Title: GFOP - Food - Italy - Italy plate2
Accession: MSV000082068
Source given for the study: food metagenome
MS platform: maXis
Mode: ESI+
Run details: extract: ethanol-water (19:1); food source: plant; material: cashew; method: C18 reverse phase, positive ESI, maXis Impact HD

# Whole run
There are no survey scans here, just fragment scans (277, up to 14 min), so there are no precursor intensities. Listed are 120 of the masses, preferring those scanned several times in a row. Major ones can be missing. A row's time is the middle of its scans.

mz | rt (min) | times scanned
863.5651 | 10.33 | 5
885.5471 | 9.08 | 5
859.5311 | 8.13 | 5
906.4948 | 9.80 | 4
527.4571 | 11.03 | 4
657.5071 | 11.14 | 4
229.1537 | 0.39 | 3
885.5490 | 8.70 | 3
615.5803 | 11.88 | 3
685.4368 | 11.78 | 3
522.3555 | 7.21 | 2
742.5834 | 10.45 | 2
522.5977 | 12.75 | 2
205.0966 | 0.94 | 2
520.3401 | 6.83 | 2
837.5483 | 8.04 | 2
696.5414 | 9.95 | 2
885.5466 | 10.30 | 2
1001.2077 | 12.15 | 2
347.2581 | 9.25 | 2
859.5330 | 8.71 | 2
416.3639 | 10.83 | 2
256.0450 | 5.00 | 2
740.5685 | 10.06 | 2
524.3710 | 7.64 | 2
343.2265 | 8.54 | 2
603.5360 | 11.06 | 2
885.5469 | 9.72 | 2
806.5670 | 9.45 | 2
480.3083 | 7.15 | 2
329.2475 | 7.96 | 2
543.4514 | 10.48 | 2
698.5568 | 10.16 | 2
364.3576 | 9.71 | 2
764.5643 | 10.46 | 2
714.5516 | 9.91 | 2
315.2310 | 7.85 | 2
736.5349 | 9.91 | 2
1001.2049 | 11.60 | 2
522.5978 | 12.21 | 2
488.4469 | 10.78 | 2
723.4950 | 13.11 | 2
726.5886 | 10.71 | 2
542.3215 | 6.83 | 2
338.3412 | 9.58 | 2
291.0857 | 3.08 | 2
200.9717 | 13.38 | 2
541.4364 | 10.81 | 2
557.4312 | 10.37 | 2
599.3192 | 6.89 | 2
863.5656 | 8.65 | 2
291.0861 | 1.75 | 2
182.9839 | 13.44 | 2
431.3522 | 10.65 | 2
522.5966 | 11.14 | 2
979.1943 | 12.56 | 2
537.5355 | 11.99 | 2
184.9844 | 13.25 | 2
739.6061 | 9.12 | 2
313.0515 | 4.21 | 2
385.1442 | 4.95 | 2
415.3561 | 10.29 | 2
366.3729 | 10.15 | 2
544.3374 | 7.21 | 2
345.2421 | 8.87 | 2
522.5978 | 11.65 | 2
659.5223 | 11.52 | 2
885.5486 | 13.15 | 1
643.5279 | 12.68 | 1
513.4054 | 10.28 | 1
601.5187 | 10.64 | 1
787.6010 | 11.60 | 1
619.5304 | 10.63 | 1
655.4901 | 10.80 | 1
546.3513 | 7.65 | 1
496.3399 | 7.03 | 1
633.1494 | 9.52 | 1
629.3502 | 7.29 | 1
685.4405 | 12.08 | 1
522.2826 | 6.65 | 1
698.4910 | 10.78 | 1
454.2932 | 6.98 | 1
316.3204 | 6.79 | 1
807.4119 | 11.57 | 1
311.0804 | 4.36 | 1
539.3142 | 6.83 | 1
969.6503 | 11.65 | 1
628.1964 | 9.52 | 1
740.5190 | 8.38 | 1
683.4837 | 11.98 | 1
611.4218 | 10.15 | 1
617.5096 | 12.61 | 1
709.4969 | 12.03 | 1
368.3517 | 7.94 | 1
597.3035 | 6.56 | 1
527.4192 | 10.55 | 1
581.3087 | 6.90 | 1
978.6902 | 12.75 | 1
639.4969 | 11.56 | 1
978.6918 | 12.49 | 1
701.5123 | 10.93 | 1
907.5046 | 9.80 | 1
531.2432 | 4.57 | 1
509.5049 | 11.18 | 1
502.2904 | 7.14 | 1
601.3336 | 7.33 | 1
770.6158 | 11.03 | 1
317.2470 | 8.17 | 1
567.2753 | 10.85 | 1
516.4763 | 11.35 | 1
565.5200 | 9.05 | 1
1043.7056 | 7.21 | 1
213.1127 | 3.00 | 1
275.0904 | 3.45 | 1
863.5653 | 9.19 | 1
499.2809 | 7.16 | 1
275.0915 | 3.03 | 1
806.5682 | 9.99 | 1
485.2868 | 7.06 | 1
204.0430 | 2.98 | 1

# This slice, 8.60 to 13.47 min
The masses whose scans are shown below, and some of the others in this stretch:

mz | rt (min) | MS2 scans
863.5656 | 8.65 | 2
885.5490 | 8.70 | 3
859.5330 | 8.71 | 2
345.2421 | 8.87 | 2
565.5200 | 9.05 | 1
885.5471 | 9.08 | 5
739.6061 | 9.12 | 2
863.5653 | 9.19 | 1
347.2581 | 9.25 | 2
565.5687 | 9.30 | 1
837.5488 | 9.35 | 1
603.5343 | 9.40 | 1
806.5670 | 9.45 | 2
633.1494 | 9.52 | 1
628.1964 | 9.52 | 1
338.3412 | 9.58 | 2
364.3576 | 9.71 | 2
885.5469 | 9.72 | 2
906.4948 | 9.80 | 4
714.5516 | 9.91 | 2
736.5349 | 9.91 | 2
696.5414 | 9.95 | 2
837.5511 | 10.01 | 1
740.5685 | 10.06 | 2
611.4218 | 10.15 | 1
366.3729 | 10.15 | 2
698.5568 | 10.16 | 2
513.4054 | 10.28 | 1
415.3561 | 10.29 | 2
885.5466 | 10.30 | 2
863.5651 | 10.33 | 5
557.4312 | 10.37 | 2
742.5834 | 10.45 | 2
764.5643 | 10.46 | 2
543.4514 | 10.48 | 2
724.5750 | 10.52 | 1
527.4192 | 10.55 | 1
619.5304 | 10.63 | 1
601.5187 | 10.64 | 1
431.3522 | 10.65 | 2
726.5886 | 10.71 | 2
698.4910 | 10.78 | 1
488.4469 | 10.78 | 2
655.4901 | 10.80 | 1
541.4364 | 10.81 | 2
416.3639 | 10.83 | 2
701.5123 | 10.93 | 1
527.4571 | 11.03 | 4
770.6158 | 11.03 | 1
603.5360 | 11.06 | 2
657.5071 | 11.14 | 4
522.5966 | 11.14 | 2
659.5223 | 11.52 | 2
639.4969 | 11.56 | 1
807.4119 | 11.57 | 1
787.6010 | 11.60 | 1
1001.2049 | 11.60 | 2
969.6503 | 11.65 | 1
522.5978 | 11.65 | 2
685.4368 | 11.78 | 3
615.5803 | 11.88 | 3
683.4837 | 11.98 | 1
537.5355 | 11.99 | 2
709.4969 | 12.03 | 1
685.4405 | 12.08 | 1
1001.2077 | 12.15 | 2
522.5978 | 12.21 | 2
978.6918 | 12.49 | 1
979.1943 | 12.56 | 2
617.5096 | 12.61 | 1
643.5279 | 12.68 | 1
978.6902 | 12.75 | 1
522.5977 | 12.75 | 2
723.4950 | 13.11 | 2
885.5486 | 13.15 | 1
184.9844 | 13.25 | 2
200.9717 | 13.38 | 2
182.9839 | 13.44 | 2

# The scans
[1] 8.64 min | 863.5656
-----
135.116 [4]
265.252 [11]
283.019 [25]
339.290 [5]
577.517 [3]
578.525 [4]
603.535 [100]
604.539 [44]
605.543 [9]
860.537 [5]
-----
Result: Ion formula probably C45H84O13P+.

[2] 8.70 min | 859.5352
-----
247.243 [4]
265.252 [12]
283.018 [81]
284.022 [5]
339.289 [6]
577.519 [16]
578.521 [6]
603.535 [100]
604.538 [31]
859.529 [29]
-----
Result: Ion formula probably C43H81NaO13P+.

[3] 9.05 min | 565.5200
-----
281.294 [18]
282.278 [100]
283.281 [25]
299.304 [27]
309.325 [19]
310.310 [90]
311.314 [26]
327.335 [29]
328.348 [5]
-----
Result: Ion formula probably C36H69O4+. This scan alone may not settle the call. Much of the strong signal is not assigned to this ion.

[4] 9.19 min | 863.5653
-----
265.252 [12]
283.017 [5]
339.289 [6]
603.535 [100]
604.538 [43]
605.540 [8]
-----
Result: Ion formula probably C45H84O13P+.

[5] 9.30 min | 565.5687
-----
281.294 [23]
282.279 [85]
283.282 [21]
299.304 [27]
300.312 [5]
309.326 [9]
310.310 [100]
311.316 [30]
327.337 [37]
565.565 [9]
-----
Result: Likely N-[2-(hexadecanoylamino)ethyl]octadecanamide, CCCCCCCCCCCCCCCCCC(=O)NCCNC(=O)CCCCCCCCCCCCCCC or a close isomer (C36H72N2O2, [M+H]+). Class: Fatty Acyls.
Peak formulas, by exact mass:
  m/z 281.294 C18H37N2+
  m/z 282.279 C18H36NO+
  m/z 299.304 C18H39N2O+
  m/z 309.326 C20H41N2+
  m/z 310.310 C20H40NO+
  m/z 327.337 C20H43N2O+
  m/z 565.565 precursor

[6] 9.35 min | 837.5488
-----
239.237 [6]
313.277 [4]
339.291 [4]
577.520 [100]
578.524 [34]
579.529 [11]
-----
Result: Composition C43H82O13P+; not identified further.

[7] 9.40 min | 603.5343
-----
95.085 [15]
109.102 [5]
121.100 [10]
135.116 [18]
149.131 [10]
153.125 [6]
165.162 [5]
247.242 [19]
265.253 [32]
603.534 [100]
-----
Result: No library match. No confident formula. Fragments with one fitting formula: 165.162 C12H21+, 149.131 C11H17+, 135.116 C10H15+, 121.100 C9H13+, 95.085 C7H11+.

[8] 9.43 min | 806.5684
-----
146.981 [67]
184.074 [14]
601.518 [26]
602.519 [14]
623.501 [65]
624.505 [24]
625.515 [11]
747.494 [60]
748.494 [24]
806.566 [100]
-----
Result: Ion formula probably C44H82NNaO8P+. Class: Glycerophospholipids.
Peak formulas, by exact mass:
  m/z 146.981 C2H5NaO4P+
  m/z 623.501 C41H67O4+
  m/z 747.494 C41H73NaO8P+ loss of C3H9N
  m/z 748.494 C41H74NaO8P+•
  m/z 806.566 precursor

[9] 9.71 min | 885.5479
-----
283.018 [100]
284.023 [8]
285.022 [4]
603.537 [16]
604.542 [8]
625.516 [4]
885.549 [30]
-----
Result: Ion C45H83NaO13P+, likely [M+Na]+ of C45H83O13P; structure open. Class: Glycerophospholipids.

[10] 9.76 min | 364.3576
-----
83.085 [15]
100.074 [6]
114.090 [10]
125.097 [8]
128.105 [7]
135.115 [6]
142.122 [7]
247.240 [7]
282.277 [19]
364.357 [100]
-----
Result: A weak lead: FA 18:1 amide of cyclohexylamine, C24H45NO, [M+H]+.
Peak formulas, by exact mass:
  m/z 83.085 C6H11+
  m/z 100.074 C5H10NO+
  m/z 114.090 C6H12NO+
  m/z 135.115 C10H15+
  m/z 142.122 C8H16NO+
  m/z 247.240 C18H31+
  m/z 282.277 C18H36NO+ loss of C6H10
  m/z 364.357 precursor

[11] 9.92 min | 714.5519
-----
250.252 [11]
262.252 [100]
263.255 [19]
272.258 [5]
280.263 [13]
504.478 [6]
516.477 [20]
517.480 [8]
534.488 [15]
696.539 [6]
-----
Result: A weak lead: HexCer 34:2;O3, C40H75NO9, [M+H]+.
Peak formulas, by exact mass:
  m/z 250.252 C17H32N+
  m/z 262.252 C18H32N+
  m/z 272.258 C16H34NO2+
  m/z 280.263 C18H34NO+
  m/z 516.477 C34H62NO2+
  m/z 534.488 C34H64NO3+
  m/z 696.539 C40H74NO8+ loss of H2O

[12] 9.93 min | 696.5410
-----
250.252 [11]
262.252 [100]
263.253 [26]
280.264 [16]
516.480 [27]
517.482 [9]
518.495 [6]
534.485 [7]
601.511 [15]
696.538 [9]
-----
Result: Comes out with scan 11, and the two masses fit one molecule, C40H75NO9, as [M+H]+ there and [M+H-H2O]+ here. That would make the ion C40H74NO8+.
Peak formulas, by exact mass:
  m/z 250.252 C17H32N+
  m/z 262.252 C18H32N+
  m/z 534.485 C34H64NO3+
  m/z 601.511 C39H69O4+ loss of CH5NO4
  m/z 696.538 precursor

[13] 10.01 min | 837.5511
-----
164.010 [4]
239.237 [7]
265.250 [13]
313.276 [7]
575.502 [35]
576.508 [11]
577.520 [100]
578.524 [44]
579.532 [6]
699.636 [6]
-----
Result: Composition C43H82O13P+; not identified further.

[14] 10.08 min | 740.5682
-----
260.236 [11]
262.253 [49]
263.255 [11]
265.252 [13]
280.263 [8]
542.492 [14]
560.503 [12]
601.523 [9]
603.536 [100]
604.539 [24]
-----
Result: Ion C42H78NO9+, likely [M+H]+ of C42H77NO9; structure open. This scan alone may not settle the call.
Peak formulas, by exact mass:
  m/z 260.236 C18H30N+
  m/z 262.253 C18H32N+
  m/z 265.252 C18H33O+
  m/z 280.263 C18H34NO+
  m/z 542.492 C36H64NO2+
  m/z 560.503 C36H66NO3+

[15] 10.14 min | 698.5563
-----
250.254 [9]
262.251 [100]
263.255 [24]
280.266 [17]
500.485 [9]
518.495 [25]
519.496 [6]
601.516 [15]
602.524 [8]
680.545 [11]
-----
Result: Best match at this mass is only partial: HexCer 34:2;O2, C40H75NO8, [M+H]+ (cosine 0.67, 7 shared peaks). No confident formula. Neutral losses: H2O to 680.545.

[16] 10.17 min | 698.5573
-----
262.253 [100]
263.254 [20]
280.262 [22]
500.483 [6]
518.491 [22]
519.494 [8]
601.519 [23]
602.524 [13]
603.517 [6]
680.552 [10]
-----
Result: Ion C40H76NO8+, likely [M+H]+ of C40H75NO8; structure open. Class: Sphingolipids.
Peak formulas, by exact mass:
  m/z 262.253 C18H32N+
  m/z 280.262 C18H34NO+
  m/z 518.491 C34H64NO2+
  m/z 601.519 C39H69O4+
  m/z 602.524 C39H70O4+•
  m/z 603.517 C35H71O7+ loss of C5H5NO

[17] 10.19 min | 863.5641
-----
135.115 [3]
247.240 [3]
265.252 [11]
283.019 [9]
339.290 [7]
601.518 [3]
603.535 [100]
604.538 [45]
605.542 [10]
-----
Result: Ion formula probably C45H84O13P+.

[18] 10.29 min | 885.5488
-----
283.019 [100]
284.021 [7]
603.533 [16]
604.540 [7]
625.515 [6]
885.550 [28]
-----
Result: Ion C45H83NaO13P+, likely [M+Na]+ of C45H83O13P; structure open. Class: Glycerophospholipids.
Peak formulas, by exact mass:
  m/z 603.533 C39H71O4+
  m/z 885.550 precursor

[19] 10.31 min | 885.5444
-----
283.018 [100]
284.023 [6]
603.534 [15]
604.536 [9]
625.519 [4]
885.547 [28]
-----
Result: Ion C45H83NaO13P+, likely [M+Na]+ of C45H83O13P; structure open. Class: Glycerophospholipids.
Peak formulas, by exact mass:
  m/z 603.534 C39H71O4+
  m/z 625.519 C41H69O4+
  m/z 885.547 precursor

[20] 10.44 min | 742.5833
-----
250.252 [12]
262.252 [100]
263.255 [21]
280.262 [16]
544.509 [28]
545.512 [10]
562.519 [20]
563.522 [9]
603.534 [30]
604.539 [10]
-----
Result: Ion C42H80NO9+, likely [M+H]+ of C42H79NO9; structure open. Class: Sphingolipids.
Peak formulas, by exact mass:
  m/z 250.252 C17H32N+
  m/z 262.252 C18H32N+
  m/z 280.262 C18H34NO+
  m/z 544.509 C36H66NO2+
  m/z 562.519 C36H68NO3+
  m/z 603.534 C39H71O4+

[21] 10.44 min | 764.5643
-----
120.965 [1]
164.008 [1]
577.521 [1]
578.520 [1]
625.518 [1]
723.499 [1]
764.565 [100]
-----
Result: Elutes with scan 20, and together they fit one molecule, C42H79NO9, as [M+H]+ there and [M+Na]+ here. Lipid HexCer 36:2;O3 (C42H79NO9, [M+Na]+); chains and positions are not fixed. This ion alone may not settle the call.
Peak formulas, by exact mass:
  m/z 164.008 C6H5NaO4+•
  m/z 577.521 C40H67NO+•
  m/z 625.518 C41H69O4+
  m/z 764.565 precursor

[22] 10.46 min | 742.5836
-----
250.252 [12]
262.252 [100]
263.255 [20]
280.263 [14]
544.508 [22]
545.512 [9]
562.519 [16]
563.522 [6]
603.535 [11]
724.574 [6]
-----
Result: Appears at about the same time as scan 21, and together they fit one molecule, C42H79NO9, as [M+Na]+ there and [M+H]+ here. That would make the ion C42H80NO9+.
Peak formulas, by exact mass:
  m/z 250.252 C17H32N+
  m/z 262.252 C18H32N+
  m/z 280.263 C18H34NO+
  m/z 544.508 C36H66NO2+
  m/z 562.519 C36H68NO3+

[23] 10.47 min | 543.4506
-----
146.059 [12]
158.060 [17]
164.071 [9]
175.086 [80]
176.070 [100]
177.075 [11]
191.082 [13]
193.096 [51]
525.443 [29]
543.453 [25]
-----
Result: Ion C34H59N2O3+, likely [M+H]+ of C34H58N2O3; structure open. Class: Indoles and derivatives.
Peak formulas, by exact mass:
  m/z 146.059 C9H8NO+
  m/z 158.060 C10H8NO+
  m/z 175.086 C10H11N2O+
  m/z 176.070 C10H10NO2+
  m/z 191.082 C10H11N2O2+
  m/z 193.096 C10H13N2O2+
  m/z 543.453 precursor
Candidates for C34H58N2O3 [M+H]+, with the chance of each:
  n-lignoceroyl-4,5-dihydroxytryptamine, CCCCCCCCCCCCCCCCCCCCCCCC(=O)NCCc1c[nH]c2ccc(O)c(O)c12 27%
  CCCCCCCCCCCCCCCCCCCCCCCC(=O)NCCc1c[nH]c2cc(O)c(O)cc12 (in silico) 6%
  CCCCCCCCCCCCCCCCCCCCCCCC(=O)NCCc1c[nH]c2c(O)cc(O)cc12 (in silico) 4%
  N-[2-(4,5-dihydroxy-1H-indol-2-yl)ethyl]tetracosanamide, CCCCCCCCCCCCCCCCCCCCCCCC(=O)NCCc1cc2c(O)c(O)ccc2[nH]1 4%
  not listed 59%

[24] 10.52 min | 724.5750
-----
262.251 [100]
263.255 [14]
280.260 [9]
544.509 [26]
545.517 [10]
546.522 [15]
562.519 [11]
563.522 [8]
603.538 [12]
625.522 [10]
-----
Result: Comes out with scan 20, and the two masses fit one molecule, C42H79NO9, as [M+H]+ there and [M+H-H2O]+ here. From this scan alone: C42H77NO8, [M+H]+: HexCer 18:2;O2/18:1 or an isomer (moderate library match). Compound class: hexosylceramide.
Peak formulas, by exact mass:
  m/z 262.251 C18H32N+
  m/z 280.260 C18H34NO+
  m/z 546.522 C36H68NO2+
  m/z 562.519 C36H68NO3+

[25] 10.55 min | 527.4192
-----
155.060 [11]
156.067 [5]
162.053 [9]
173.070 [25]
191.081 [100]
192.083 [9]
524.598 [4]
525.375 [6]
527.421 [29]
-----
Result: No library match. Formula candidates: C33H55N2O3+ 0.22.

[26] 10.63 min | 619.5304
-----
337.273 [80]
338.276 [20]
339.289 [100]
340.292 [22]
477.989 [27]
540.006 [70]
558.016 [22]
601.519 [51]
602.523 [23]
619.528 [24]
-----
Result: Ion C39H71O5+, likely [M+H]+ of C39H70O5; structure open.

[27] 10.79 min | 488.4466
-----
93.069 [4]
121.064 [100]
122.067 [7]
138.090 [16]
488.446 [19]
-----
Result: N-Tetracosanoyltyramine, C32H57NO2, [M+H]+, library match (level 2). SMILES CCCCCCCCCCCCCCCCCCCCCCCC(=O)NCCc1ccc(O)cc1 Chain, branch and double-bond positions are not determined. Belongs to Benzenoids / Phenols.
Peak formulas, by exact mass:
  m/z 93.069 C7H9+
  m/z 121.064 C8H9O+
  m/z 138.090 C8H12NO+
  m/z 488.446 precursor

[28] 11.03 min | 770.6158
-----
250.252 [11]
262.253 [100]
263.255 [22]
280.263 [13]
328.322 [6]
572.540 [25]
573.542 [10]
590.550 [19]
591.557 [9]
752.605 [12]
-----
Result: Lipid HexCer 38:2;O3 (C44H83NO9, [M+H]+); chains and positions are not fixed.
Peak formulas, by exact mass:
  m/z 250.252 C17H32N+
  m/z 262.253 C18H32N+
  m/z 280.263 C18H34NO+
  m/z 572.540 C38H70NO2+
  m/z 590.550 C38H72NO3+

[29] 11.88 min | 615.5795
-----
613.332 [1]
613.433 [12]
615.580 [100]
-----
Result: Composition C38H76N2NaO2+; not identified further. This ion alone may not settle the call.

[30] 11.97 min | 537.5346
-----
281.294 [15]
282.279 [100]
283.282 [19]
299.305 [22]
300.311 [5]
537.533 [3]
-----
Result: Tentatively N-[2-(hexadecanoylamino)ethyl]hexadecanamide, CCCCCCCCCCCCCCCC(=O)NCCNC(=O)CCCCCCCCCCCCCCC or a related isomer (C34H68N2O2, [M+H]+). Class: Fatty Acyls.
Peak formulas, by exact mass:
  m/z 281.294 C18H37N2+
  m/z 282.279 C18H36NO+
  m/z 299.305 C18H39N2O+
  m/z 537.533 precursor

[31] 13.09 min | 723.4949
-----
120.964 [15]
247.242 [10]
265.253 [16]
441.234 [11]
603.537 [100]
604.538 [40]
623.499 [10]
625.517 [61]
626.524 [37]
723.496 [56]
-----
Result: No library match. No confident formula. Neutral losses: H3PO4 to 625.517.

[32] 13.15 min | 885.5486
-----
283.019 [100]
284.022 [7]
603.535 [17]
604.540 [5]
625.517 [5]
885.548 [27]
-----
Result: Ion C45H83NaO13P+, likely [M+Na]+ of C45H83O13P; structure open. Class: Glycerophospholipids.
Peak formulas, by exact mass:
  m/z 603.535 C39H71O4+
  m/z 625.517 C41H69O4+
  m/z 885.548 precursor

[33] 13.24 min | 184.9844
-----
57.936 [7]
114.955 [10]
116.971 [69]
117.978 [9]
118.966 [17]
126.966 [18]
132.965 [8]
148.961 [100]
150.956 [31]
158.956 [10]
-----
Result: Reads as inorganic or metal-containing ion.

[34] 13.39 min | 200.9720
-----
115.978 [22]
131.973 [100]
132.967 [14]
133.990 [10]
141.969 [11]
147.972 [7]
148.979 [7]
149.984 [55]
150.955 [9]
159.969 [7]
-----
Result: Reads as inorganic or metal-containing ion.

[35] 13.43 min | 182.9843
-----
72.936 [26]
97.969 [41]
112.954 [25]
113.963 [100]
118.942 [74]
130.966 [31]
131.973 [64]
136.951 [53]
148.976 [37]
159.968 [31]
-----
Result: Reads as inorganic or metal-containing ion.

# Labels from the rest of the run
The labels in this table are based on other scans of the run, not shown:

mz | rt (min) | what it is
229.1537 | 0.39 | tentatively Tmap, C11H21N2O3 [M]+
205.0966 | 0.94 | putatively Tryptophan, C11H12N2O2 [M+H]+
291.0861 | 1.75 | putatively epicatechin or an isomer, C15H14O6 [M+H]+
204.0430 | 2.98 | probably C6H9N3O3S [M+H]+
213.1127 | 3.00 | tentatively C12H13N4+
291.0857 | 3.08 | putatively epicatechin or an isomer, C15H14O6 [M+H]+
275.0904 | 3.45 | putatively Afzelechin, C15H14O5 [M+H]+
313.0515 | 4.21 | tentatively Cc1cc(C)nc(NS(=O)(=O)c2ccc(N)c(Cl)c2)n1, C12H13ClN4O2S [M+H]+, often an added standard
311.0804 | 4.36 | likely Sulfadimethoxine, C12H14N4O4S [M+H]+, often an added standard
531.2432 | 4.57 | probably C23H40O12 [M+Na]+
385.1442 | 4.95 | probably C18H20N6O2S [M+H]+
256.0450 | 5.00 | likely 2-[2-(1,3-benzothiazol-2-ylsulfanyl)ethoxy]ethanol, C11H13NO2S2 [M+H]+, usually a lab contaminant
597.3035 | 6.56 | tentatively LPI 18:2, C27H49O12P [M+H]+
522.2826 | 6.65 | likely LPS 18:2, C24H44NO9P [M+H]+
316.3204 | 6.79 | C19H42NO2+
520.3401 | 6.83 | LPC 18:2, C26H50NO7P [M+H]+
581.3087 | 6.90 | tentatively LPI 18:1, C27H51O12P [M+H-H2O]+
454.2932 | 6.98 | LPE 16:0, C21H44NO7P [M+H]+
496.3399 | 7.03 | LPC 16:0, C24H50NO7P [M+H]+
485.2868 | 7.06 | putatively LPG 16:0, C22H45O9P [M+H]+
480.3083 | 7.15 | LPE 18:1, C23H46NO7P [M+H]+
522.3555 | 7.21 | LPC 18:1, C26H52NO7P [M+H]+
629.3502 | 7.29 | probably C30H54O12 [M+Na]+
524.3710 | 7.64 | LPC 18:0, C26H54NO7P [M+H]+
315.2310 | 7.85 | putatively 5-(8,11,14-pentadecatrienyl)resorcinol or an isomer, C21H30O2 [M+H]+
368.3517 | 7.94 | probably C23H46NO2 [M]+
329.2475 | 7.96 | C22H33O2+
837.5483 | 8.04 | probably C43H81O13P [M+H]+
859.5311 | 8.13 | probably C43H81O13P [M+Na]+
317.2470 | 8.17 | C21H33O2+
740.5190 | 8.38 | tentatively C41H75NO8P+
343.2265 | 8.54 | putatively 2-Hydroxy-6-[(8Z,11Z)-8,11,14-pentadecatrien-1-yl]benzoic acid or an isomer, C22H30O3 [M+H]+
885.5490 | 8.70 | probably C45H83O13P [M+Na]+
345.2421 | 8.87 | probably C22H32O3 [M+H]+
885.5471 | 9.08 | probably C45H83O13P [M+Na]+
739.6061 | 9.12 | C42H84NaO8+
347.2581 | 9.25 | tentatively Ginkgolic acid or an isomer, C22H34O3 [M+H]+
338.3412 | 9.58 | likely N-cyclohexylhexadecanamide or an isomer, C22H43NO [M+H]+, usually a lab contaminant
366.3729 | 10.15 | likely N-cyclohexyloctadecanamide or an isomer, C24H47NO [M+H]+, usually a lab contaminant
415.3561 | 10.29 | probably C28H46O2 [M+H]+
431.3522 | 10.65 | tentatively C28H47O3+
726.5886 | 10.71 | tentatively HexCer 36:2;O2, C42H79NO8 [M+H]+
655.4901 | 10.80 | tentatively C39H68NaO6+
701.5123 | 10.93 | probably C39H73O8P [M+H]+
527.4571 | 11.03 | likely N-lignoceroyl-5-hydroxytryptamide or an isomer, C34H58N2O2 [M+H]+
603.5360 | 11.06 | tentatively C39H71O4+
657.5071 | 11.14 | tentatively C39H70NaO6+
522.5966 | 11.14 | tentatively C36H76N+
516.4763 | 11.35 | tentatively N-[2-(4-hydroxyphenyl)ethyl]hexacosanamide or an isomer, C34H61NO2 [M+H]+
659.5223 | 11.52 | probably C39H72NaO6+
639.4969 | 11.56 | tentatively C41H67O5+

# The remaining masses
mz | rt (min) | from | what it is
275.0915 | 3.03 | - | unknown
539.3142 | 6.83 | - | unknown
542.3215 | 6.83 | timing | probably [M+Na]+ of the molecule that gives 520.3401 (LPC 18:2)
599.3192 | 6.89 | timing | probably [M+H]+ of the molecule that gives 581.3087 (tentatively LPI 18:1)
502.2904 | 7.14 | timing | probably [M+Na]+ of the molecule that gives 480.3083 (LPE 18:1)
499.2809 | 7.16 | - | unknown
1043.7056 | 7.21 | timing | probably [2M+H]+ of the molecule that gives 522.3555 (LPC 18:1)
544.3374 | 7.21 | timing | probably [M+Na]+ of the molecule that gives 522.3555 (LPC 18:1)
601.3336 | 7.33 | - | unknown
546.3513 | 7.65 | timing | probably [M+Na]+ of the molecule that gives 524.3710 (LPC 18:0)
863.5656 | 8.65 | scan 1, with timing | probably [M+H]+ of the molecule that gives 885.5490 (C45H83O13P)
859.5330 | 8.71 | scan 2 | tentatively C43H81NaO13P+
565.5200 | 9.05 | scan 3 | tentatively C36H69O4+ (the spectrum may be mixed)
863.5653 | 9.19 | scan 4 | tentatively C45H84O13P+
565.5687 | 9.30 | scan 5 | likely N-[2-(hexadecanoylamino)ethyl]octadecanamide or an isomer, C36H72N2O2 [M+H]+, usually a lab contaminant
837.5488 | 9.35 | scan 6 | probably C43H82O13P+
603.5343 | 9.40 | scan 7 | unknown
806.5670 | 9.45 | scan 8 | tentatively C44H82NNaO8P+
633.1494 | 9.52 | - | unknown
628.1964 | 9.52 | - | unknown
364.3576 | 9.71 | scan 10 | tentatively FA 18:1 amide of cyclohexylamine, C24H45NO [M+H]+, usually a lab contaminant
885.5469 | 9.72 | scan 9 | probably C45H83O13P [M+Na]+
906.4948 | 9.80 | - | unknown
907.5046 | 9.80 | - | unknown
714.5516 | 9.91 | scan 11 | tentatively HexCer 34:2;O3, C40H75NO9 [M+H]+
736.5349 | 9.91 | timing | probably [M+Na]+ of the molecule that gives 714.5516 (tentatively HexCer 34:2;O3)
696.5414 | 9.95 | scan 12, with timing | probably [M+H-H2O]+ of the molecule that gives 714.5516 (tentatively HexCer 34:2;O3)
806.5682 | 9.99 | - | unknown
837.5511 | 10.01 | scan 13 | probably C43H82O13P+
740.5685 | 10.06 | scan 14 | probably C42H77NO9 [M+H]+
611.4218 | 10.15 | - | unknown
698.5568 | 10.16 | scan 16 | probably C40H75NO8 [M+H]+
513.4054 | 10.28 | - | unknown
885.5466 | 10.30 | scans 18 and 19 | probably C45H83O13P [M+Na]+
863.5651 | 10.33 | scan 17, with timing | probably [M+H]+ of the molecule that gives 885.5466 (C45H83O13P)
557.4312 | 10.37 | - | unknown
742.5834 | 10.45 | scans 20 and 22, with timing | probably [M+H]+ of the molecule that gives 764.5643 (likely HexCer 36:2;O3)
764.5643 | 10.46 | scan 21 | likely HexCer 36:2;O3, C42H79NO9 [M+Na]+
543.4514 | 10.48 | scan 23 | probably C34H58N2O3 [M+H]+
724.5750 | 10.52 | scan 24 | tentatively HexCer 18:2;O2/18:1 or an isomer, C42H77NO8 [M+H]+
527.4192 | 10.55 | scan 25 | unknown
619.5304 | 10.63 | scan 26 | probably C39H70O5 [M+H]+
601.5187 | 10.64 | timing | probably [M+H-H2O]+ of the molecule that gives 619.5304 (C39H70O5)
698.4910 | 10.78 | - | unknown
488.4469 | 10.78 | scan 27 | putatively N-Tetracosanoyltyramine or an isomer, C32H57NO2 [M+H]+
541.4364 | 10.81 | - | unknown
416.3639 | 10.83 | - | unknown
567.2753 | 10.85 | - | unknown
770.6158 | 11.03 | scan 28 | HexCer 38:2;O3, C44H83NO9 [M+H]+
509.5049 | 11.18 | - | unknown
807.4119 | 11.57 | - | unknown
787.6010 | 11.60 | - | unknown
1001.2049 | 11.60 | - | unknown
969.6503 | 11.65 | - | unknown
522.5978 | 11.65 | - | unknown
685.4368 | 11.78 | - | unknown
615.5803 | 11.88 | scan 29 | probably C38H76N2NaO2+
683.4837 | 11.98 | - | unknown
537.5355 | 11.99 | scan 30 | tentatively N-[2-(hexadecanoylamino)ethyl]hexadecanamide or an isomer, C34H68N2O2 [M+H]+, usually a lab contaminant
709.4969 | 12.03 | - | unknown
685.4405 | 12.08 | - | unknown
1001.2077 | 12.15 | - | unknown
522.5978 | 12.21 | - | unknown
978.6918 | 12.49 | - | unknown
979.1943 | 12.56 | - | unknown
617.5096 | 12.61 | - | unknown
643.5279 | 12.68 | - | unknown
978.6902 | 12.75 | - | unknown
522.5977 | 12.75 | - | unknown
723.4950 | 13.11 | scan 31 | unknown
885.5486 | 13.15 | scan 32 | probably C45H83O13P [M+Na]+
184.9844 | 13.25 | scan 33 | probably an inorganic or metal-containing ion
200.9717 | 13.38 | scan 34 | probably an inorganic or metal-containing ion
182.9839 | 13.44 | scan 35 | probably an inorganic or metal-containing ion

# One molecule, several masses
- At 6.83 min, 2 masses probably come from one molecule, LPC 18:2 (C26H50NO7P): 520.3401 [M+H]+ and 542.3215 [M+Na]+.
- At 6.90 min, 2 masses probably come from one molecule, tentatively LPI 18:1 (C27H51O12P): 581.3087 [M+H-H2O]+ and 599.3192 [M+H]+.
- At 7.15 min, 2 masses probably come from one molecule, LPE 18:1 (C23H46NO7P): 480.3083 [M+H]+ and 502.2904 [M+Na]+.
- At 7.21 min, 3 masses probably come from one molecule, LPC 18:1 (C26H52NO7P): 522.3555 [M+H]+, 544.3374 [M+Na]+ and 1043.7056 [2M+H]+.
- At 7.64 min, 2 masses probably come from one molecule, LPC 18:0 (C26H54NO7P): 524.3710 [M+H]+ and 546.3513 [M+Na]+.
- At 8.70 min, 2 masses probably come from one molecule, C45H83O13P: 885.5490 [M+Na]+ and 863.5656 [M+H]+.
- At 9.91 min, 3 masses probably come from one molecule, tentatively HexCer 34:2;O3 (C40H75NO9): 714.5516 [M+H]+, 736.5349 [M+Na]+ and 696.5414 [M+H-H2O]+.
- At 10.30 min, 2 masses probably come from one molecule, C45H83O13P: 885.5466 [M+Na]+ and 863.5651 [M+H]+.
- At 10.46 min, 2 masses probably come from one molecule, likely HexCer 36:2;O3 (C42H79NO9): 764.5643 [M+Na]+ and 742.5834 [M+H]+.
- At 10.63 min, 2 masses probably come from one molecule, C39H70O5: 619.5304 [M+H]+ and 601.5187 [M+H-H2O]+.